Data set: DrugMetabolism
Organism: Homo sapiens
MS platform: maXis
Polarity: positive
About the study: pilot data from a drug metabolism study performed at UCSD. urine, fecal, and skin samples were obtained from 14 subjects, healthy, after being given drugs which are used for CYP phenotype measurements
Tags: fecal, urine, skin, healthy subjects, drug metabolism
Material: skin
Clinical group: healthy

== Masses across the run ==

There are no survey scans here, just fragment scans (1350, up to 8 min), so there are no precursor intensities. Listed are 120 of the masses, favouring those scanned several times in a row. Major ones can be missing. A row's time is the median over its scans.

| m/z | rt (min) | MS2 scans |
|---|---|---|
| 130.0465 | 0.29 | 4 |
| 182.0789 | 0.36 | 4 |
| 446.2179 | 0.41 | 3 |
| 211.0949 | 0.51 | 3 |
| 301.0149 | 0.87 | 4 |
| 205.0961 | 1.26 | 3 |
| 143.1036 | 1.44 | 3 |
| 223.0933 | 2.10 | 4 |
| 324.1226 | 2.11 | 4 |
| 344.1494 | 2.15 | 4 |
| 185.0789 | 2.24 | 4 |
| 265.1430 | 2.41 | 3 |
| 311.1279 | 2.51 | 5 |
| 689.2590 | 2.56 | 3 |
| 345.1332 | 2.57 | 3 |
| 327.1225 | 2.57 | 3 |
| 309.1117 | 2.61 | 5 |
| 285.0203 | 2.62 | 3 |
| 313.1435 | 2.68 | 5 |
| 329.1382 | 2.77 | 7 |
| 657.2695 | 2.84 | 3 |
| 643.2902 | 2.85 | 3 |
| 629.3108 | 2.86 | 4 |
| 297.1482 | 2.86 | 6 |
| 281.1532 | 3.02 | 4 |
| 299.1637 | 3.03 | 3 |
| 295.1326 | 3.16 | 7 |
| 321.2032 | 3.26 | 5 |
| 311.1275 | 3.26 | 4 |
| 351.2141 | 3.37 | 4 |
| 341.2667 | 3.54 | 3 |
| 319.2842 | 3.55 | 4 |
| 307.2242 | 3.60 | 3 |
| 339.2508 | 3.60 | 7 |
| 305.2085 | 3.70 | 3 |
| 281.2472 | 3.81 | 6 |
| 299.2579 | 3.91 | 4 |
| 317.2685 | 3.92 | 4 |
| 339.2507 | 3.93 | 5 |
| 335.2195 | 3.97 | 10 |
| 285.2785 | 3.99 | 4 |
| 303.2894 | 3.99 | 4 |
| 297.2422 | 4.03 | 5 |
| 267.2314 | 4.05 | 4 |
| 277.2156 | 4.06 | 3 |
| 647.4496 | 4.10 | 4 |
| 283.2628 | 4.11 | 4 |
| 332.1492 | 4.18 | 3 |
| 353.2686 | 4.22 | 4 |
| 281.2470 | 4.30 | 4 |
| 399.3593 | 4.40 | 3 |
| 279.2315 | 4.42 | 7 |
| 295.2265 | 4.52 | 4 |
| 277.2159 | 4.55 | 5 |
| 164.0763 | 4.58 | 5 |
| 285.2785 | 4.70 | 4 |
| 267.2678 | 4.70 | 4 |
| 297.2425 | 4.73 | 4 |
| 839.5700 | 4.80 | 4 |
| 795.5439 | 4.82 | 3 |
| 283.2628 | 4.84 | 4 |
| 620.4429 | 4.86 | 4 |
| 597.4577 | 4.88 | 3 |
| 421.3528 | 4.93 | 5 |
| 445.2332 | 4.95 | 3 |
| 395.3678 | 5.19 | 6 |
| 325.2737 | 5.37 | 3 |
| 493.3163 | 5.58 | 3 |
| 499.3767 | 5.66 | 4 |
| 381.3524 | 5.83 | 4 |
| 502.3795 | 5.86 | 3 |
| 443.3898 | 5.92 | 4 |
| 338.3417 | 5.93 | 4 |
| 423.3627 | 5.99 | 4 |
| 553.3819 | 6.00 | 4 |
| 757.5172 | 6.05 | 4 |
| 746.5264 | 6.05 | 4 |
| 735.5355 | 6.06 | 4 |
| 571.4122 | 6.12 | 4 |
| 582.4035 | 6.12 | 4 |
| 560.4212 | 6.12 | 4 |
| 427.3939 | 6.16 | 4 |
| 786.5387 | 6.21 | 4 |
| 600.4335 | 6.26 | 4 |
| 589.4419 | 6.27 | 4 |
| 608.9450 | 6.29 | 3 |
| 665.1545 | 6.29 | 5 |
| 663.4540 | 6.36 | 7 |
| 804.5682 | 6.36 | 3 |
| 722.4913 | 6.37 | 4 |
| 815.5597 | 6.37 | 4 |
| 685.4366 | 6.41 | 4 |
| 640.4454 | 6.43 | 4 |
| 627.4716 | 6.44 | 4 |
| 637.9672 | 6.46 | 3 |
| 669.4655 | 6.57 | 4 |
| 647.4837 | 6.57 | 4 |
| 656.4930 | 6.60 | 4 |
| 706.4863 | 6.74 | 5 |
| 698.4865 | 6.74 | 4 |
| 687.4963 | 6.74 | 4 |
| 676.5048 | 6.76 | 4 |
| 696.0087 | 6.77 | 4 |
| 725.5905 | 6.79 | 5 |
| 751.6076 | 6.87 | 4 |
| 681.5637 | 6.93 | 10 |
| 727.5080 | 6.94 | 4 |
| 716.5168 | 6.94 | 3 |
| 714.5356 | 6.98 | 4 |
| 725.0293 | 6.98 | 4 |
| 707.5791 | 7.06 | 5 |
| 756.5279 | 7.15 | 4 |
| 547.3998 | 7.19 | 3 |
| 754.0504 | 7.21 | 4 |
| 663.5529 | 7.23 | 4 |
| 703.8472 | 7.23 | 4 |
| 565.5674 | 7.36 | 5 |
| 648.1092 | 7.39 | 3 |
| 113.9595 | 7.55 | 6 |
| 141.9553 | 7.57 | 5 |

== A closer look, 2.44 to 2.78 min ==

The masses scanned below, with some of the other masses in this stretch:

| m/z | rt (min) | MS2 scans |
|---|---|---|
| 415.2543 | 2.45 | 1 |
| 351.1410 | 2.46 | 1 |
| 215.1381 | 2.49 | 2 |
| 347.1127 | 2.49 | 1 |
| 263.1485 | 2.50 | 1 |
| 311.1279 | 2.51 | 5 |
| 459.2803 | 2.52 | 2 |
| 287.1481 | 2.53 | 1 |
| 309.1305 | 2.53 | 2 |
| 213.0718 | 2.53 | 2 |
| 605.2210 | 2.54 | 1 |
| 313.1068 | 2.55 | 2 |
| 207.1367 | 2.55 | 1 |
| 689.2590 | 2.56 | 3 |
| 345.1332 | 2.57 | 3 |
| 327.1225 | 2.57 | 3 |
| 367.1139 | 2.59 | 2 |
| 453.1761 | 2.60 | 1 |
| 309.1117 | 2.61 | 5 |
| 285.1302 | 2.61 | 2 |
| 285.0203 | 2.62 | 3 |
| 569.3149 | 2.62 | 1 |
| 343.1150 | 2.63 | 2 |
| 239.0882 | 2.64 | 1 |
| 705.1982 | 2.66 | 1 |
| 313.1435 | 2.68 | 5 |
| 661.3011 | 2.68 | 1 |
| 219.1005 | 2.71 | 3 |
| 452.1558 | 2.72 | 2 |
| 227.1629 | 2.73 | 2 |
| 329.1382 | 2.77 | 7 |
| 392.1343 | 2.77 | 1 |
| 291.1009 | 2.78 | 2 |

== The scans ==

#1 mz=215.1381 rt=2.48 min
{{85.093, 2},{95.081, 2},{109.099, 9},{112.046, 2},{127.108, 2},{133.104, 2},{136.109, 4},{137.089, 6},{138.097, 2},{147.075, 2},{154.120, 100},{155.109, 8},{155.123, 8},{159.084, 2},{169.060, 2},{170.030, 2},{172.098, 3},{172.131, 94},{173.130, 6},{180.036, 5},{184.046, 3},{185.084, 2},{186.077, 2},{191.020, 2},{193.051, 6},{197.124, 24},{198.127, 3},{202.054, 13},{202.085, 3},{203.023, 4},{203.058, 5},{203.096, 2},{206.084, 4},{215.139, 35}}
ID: The ion is C10H19N2O3+. A better scan would help confirm this.

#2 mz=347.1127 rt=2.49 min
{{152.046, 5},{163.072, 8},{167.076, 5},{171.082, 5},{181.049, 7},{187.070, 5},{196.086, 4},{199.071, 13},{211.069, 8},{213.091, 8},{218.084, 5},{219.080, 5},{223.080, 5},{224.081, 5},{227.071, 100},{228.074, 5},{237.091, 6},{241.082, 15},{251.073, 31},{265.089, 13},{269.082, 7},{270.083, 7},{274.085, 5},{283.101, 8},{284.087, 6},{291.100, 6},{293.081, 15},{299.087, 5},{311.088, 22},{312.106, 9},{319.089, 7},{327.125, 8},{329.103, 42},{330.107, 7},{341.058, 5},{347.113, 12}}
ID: C18H19O7+; most likely C18H18O7 as [M+H]+. No structure assigned.
Peak formulas, by exact mass: m/z 181.049 C9H9O4+; m/z 213.091 C14H13O2+; m/z 219.080 C16H11O+; m/z 227.071 C14H11O3+; m/z 237.091 C16H13O2+; m/z 241.082 C15H13O3+; m/z 269.082 C16H13O4+ (C2H6O3 lost); m/z 293.081 C18H13O4+ (3 H2O lost); m/z 299.087 C17H15O5+ (CH4O2 lost); m/z 311.088 C18H15O5+ (2 H2O lost); m/z 329.103 C18H17O6+ (H2O lost); m/z 347.113 C18H19O7+ (precursor)
Possible structures for C18H18O7 [M+H]+ (probability): CCCC1OC(CC(=O)O)CC23OC12C(=O)c1c(O)cccc1C3=O, p=0.15; O=C(O)CCCC1=C(CCCC(=O)O)C(=O)c2c(O)cccc2C1=O, p=0.04; CCCC1OC2CC(=O)OC2C2C(=O)c3cccc(O)c3C(=O)C12O (in silico), p=0.03; other, p=0.78

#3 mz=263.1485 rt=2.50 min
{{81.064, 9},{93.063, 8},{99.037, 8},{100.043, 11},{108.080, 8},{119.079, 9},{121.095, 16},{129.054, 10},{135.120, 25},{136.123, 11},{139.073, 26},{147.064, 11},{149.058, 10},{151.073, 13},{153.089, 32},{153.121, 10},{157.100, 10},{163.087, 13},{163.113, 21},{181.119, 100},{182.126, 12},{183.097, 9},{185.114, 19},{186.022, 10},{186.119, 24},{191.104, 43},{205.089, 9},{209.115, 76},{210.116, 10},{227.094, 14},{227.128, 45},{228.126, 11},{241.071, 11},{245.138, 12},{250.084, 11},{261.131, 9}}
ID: Best ion formula, uncertain: C12H23O6+. Much of the strong signal is not assigned to this ion.

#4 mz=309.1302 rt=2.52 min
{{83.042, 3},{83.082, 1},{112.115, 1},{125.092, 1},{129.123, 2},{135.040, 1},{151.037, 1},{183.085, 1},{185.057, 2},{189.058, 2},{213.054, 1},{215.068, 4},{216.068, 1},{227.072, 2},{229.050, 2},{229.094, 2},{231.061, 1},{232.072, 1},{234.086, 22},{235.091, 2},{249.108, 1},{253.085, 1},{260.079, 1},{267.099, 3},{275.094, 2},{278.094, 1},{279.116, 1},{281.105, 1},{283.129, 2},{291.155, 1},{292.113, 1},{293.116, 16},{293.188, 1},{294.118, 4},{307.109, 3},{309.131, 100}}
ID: The ion is C14H22NaO6+. A better scan would help confirm this.

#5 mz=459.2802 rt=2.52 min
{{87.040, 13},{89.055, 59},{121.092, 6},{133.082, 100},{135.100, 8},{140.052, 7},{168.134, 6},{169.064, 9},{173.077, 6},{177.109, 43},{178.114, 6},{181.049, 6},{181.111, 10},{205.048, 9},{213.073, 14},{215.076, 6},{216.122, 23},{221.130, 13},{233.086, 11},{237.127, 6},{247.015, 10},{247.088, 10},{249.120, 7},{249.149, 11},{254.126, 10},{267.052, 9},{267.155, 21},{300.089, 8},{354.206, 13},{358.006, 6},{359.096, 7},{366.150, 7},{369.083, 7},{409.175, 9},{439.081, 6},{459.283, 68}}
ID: The ion is C20H43O11+. A better scan would help confirm this. Much of the strong signal is not assigned to this ion.

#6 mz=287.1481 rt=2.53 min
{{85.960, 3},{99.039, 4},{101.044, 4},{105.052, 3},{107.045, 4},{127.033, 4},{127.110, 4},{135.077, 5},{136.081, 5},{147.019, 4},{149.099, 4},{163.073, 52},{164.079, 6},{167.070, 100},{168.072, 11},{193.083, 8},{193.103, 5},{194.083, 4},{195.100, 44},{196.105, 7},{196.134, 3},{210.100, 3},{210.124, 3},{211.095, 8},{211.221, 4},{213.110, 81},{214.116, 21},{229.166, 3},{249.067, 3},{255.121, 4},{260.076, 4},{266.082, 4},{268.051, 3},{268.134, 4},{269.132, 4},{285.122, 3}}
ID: C14H23O6+; most likely C14H22O6 as [M+H]+. No structure assigned. This ion alone may not settle the call.
Peak formulas, by exact mass: m/z 167.070 C9H11O3+; m/z 193.083 C11H13O3+; m/z 195.100 C11H15O3+ (C3H8O3 lost); m/z 211.095 C11H15O4+ (C3H8O2 lost); m/z 213.110 C11H17O4+ (C3H6O2 lost)

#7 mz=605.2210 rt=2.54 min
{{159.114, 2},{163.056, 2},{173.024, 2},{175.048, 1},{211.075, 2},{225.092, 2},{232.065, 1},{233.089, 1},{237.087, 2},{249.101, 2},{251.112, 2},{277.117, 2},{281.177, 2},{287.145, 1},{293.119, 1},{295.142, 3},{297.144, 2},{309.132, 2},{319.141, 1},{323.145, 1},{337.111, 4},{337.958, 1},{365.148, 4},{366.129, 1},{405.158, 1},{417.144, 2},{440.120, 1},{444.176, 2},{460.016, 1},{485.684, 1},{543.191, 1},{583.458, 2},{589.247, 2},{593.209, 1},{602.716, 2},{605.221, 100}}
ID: Best ion formula, uncertain: C28H38NaO13+. A better scan would help confirm this.
Peak formulas, by exact mass: m/z 211.075 C14H11O2+; m/z 251.112 C10H19O7+; m/z 277.117 C17H18NaO2+; m/z 297.144 C17H22NaO3+; m/z 405.158 C14H29O13+; m/z 605.221 C28H38NaO13+ (precursor)

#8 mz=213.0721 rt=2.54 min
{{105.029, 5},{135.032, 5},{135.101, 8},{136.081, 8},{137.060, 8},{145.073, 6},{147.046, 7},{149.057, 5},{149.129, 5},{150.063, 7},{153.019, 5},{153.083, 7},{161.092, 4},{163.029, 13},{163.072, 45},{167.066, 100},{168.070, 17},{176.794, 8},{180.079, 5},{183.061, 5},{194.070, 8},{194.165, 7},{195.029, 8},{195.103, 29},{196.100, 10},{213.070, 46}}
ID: Mass differences fit CH2O2 to 167.066.

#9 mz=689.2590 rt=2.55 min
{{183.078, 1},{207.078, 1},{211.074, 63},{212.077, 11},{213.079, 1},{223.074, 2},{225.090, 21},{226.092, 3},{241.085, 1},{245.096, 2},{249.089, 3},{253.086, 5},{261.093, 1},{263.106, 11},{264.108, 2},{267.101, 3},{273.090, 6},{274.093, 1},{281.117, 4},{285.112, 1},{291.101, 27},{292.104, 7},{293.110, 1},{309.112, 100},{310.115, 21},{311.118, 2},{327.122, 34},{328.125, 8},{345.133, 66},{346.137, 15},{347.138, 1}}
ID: The ion is C38H41O12+.
Peak formulas, by exact mass: m/z 211.074 C14H11O2+; m/z 225.090 C15H13O2+; m/z 253.086 C16H13O3+; m/z 263.106 C18H15O2+; m/z 273.090 C19H13O2+; m/z 291.101 C19H15O3+; m/z 309.112 C19H17O4+; m/z 327.122 C19H19O5+; m/z 345.133 C19H21O6+

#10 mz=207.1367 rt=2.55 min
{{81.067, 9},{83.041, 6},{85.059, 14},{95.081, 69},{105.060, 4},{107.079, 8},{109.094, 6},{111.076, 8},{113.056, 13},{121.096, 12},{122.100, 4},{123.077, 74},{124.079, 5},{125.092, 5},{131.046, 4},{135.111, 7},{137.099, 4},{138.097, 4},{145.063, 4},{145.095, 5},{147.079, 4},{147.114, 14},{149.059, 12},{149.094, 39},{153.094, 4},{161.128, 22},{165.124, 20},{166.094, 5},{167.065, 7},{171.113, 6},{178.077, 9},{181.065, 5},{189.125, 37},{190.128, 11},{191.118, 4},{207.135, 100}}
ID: The ion is C13H19O2+. A better scan would help confirm this. Much of the strong signal is not assigned to this ion.

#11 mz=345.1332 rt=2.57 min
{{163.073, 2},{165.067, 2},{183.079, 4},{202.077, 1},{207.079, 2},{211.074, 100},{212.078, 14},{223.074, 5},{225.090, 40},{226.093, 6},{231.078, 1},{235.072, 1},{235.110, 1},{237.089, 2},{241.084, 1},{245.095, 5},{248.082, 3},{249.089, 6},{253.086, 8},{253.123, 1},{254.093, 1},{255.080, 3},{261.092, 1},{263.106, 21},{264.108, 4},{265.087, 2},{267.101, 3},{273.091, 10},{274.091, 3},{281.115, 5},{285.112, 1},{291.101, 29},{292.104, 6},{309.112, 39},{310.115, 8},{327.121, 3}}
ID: C19H21O6+; most likely C19H20O6 as [M+H]+. No structure assigned.
Peak formulas, by exact mass: m/z 211.074 C14H11O2+; m/z 223.074 C15H11O2+; m/z 225.090 C15H13O2+; m/z 245.095 C18H13O+; m/z 249.089 C17H13O2+; m/z 253.086 C16H13O3+ (C3H8O3 lost); m/z 263.106 C18H15O2+; m/z 273.091 C19H13O2+; m/z 281.115 C18H17O3+ (CH2O2 + H2O lost); m/z 291.101 C19H15O3+ (3 H2O lost); m/z 309.112 C19H17O4+ (2 H2O lost)
Possible structures for C19H20O6 [M+H]+ (probability): carpinontriol B, O=C1CCc2ccc(O)c(c2)-c2cc(ccc2O)CC(O)C(O)C1O, p=0.13; Carpinontriol A, O=C1CC(O)C(O)Cc2ccc(O)c(c2)-c2cc(ccc2O)CC1O, p=0.11; O=C1CC(O)Cc2ccc(O)c(c2)-c2cc(ccc2O)CC(O)C1O, p=0.04; other, p=0.72

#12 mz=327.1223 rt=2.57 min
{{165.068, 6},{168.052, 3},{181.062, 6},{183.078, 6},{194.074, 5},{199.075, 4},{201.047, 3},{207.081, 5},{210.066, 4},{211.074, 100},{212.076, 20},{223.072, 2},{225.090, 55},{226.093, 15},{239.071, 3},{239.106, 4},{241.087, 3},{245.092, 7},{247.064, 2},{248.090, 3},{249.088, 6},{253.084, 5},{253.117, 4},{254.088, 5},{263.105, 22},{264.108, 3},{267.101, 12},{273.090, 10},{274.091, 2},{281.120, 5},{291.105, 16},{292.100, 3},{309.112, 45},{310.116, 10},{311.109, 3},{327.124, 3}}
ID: Comes out with scan 11, and together they fit one molecule, C19H20O6, as [M+H]+ there and [M+H-H2O]+ here. The ion is then C19H19O5+.
Peak formulas, by exact mass: m/z 165.068 C13H9+; m/z 183.078 C13H11O+; m/z 207.081 C15H11O+; m/z 211.074 C14H11O2+; m/z 225.090 C15H13O2+; m/z 249.088 C17H13O2+ (C2H6O3 lost); m/z 253.084 C16H13O3+ (C3H6O2 lost); m/z 263.105 C18H15O2+ (CH2O2 + H2O lost); m/z 267.101 C17H15O3+ (C2H4O2 lost); m/z 273.090 C19H13O2+ (3 H2O lost); m/z 309.112 C19H17O4+ (H2O lost); m/z 327.124 C19H19O5+ (precursor)
Possible structures for C19H18O5 [M+H]+ (probability): O=C1CCc2ccc(O)c(c2)-c2cc(ccc2O)CCC(=O)C1O, p=0.11; other, p=0.89

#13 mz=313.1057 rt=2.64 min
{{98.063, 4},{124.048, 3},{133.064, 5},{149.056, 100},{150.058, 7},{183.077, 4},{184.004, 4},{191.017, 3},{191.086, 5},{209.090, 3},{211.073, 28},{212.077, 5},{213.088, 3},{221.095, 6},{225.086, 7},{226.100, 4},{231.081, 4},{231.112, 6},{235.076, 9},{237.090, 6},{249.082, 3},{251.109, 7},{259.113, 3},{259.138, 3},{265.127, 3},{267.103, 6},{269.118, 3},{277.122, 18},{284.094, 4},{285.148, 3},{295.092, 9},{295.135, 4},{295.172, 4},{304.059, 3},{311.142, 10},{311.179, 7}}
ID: C18H17O5+; most likely C18H16O5 as [M+H]+. No structure assigned. Much of the strong signal is not assigned to this ion.

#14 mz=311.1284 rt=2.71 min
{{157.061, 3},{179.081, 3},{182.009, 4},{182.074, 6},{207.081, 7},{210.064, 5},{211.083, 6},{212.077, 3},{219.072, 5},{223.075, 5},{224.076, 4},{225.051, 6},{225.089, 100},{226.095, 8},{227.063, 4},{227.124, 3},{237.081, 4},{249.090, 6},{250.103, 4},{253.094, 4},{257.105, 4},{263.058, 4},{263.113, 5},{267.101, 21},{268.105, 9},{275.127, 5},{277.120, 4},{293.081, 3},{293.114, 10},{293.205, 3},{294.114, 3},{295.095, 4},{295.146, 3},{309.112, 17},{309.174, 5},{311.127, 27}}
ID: Best ion formula, uncertain: C19H19O4+.
Peak formulas, by exact mass: m/z 207.081 C15H11O+; m/z 223.075 C15H11O2+ (C4H8O2 lost); m/z 225.051 C14H9O3+ (C5H10O lost); m/z 225.089 C15H13O2+ (C4H6O2 lost); m/z 249.090 C17H13O2+ (C2H6O2 lost); m/z 267.101 C17H15O3+ (C2H4O lost); m/z 293.114 C19H17O3+ (H2O lost); m/z 311.127 C19H19O4+ (precursor)

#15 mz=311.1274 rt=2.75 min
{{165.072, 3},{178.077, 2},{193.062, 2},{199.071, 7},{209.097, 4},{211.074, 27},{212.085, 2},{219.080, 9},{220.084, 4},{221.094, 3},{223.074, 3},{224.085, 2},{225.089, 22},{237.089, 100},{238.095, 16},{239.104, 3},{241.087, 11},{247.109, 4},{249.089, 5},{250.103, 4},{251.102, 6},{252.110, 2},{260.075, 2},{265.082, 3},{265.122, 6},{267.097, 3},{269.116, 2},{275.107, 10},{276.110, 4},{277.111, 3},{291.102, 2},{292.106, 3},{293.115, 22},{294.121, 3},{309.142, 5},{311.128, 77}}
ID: C19H19O4+; most likely C19H18O4 as [M+H]+. No structure assigned.
Peak formulas, by exact mass: m/z 211.074 C14H11O2+; m/z 219.080 C16H11O+ (C3H8O3 lost); m/z 225.089 C15H13O2+ (C4H6O2 lost); m/z 237.089 C16H13O2+ (C3H6O2 lost); m/z 249.089 C17H13O2+ (C2H6O2 lost); m/z 265.122 C18H17O2+ (CH2O2 lost); m/z 275.107 C19H15O2+ (2 H2O lost); m/z 293.115 C19H17O3+ (H2O lost); m/z 311.128 C19H19O4+ (precursor)
Possible structures for C19H18O4 [M+H]+ (probability): O=C1CCc2ccc(O)c(c2)-c2cc(ccc2O)CCC2OC12, p=0.17; O=C1C=CCCc2ccc(O)c(c2)-c2cc(ccc2O)CC1O, p=0.07; O=C1Cc2ccc(O)c(c2)-c2cc(ccc2O)CCCC2OC12, p=0.05; O=C1C=CC(O)Cc2ccc(O)c(c2)-c2cc(ccc2O)CC1, p=0.03; other, p=0.68

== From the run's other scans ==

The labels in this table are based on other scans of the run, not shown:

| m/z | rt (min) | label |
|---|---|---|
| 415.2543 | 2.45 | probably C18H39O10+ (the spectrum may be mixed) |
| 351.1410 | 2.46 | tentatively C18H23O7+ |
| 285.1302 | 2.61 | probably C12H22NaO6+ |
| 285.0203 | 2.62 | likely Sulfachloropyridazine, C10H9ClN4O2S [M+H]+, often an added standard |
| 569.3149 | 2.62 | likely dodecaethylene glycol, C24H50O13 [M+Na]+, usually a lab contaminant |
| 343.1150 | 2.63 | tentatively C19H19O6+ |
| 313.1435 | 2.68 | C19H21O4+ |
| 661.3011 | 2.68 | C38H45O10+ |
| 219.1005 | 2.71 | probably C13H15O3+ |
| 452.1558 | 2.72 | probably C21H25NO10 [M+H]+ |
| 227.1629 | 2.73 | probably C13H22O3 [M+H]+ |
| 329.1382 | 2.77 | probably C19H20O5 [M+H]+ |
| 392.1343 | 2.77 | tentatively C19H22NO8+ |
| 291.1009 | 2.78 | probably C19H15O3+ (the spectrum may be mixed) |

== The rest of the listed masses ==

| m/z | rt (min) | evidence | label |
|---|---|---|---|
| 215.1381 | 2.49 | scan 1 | probably C10H19N2O3+ |
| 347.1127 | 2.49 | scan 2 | probably C18H18O7 [M+H]+ |
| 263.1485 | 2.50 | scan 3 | tentatively C12H23O6+ (the spectrum may be mixed) |
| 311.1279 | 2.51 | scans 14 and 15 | probably C19H18O4 [M+H]+ |
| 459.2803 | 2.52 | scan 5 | probably C20H43O11+ (the spectrum may be mixed) |
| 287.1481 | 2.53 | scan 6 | probably C14H22O6 [M+H]+ |
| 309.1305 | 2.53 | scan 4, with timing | probably [M+Na]+ of the molecule that gives 287.1481 (C14H22O6) |
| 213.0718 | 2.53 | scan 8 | unassigned |
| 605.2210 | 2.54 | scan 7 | tentatively C28H38NaO13+ |
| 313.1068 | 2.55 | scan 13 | probably C18H16O5 [M+H]+ (the spectrum may be mixed) |
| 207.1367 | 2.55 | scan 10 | probably C13H19O2+ (the spectrum may be mixed) |
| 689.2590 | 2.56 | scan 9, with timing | probably [2M+H]+ of the molecule that gives 345.1332 (C19H20O6) |
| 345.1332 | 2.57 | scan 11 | probably C19H20O6 [M+H]+ |
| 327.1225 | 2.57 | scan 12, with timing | probably [M+H-H2O]+ of the molecule that gives 345.1332 (C19H20O6) |
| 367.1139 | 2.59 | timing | probably [M+Na]+ of the molecule that gives 345.1332 (C19H20O6) |
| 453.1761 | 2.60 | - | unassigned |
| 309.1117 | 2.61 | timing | probably [M+H-2H2O]+ of the molecule that gives 345.1332 (C19H20O6) |
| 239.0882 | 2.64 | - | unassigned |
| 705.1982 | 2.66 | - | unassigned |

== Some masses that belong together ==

- At 2.53 min, 2 masses probably come from one molecule, C14H22O6: 287.1481 [M+H]+ and 309.1305 [M+Na]+.
- At 2.57 min, 5 masses probably come from one molecule, C19H20O6: 345.1332 [M+H]+, 367.1139 [M+Na]+, 327.1225 [M+H-H2O]+, 309.1117 [M+H-2H2O]+ and 689.2590 [2M+H]+.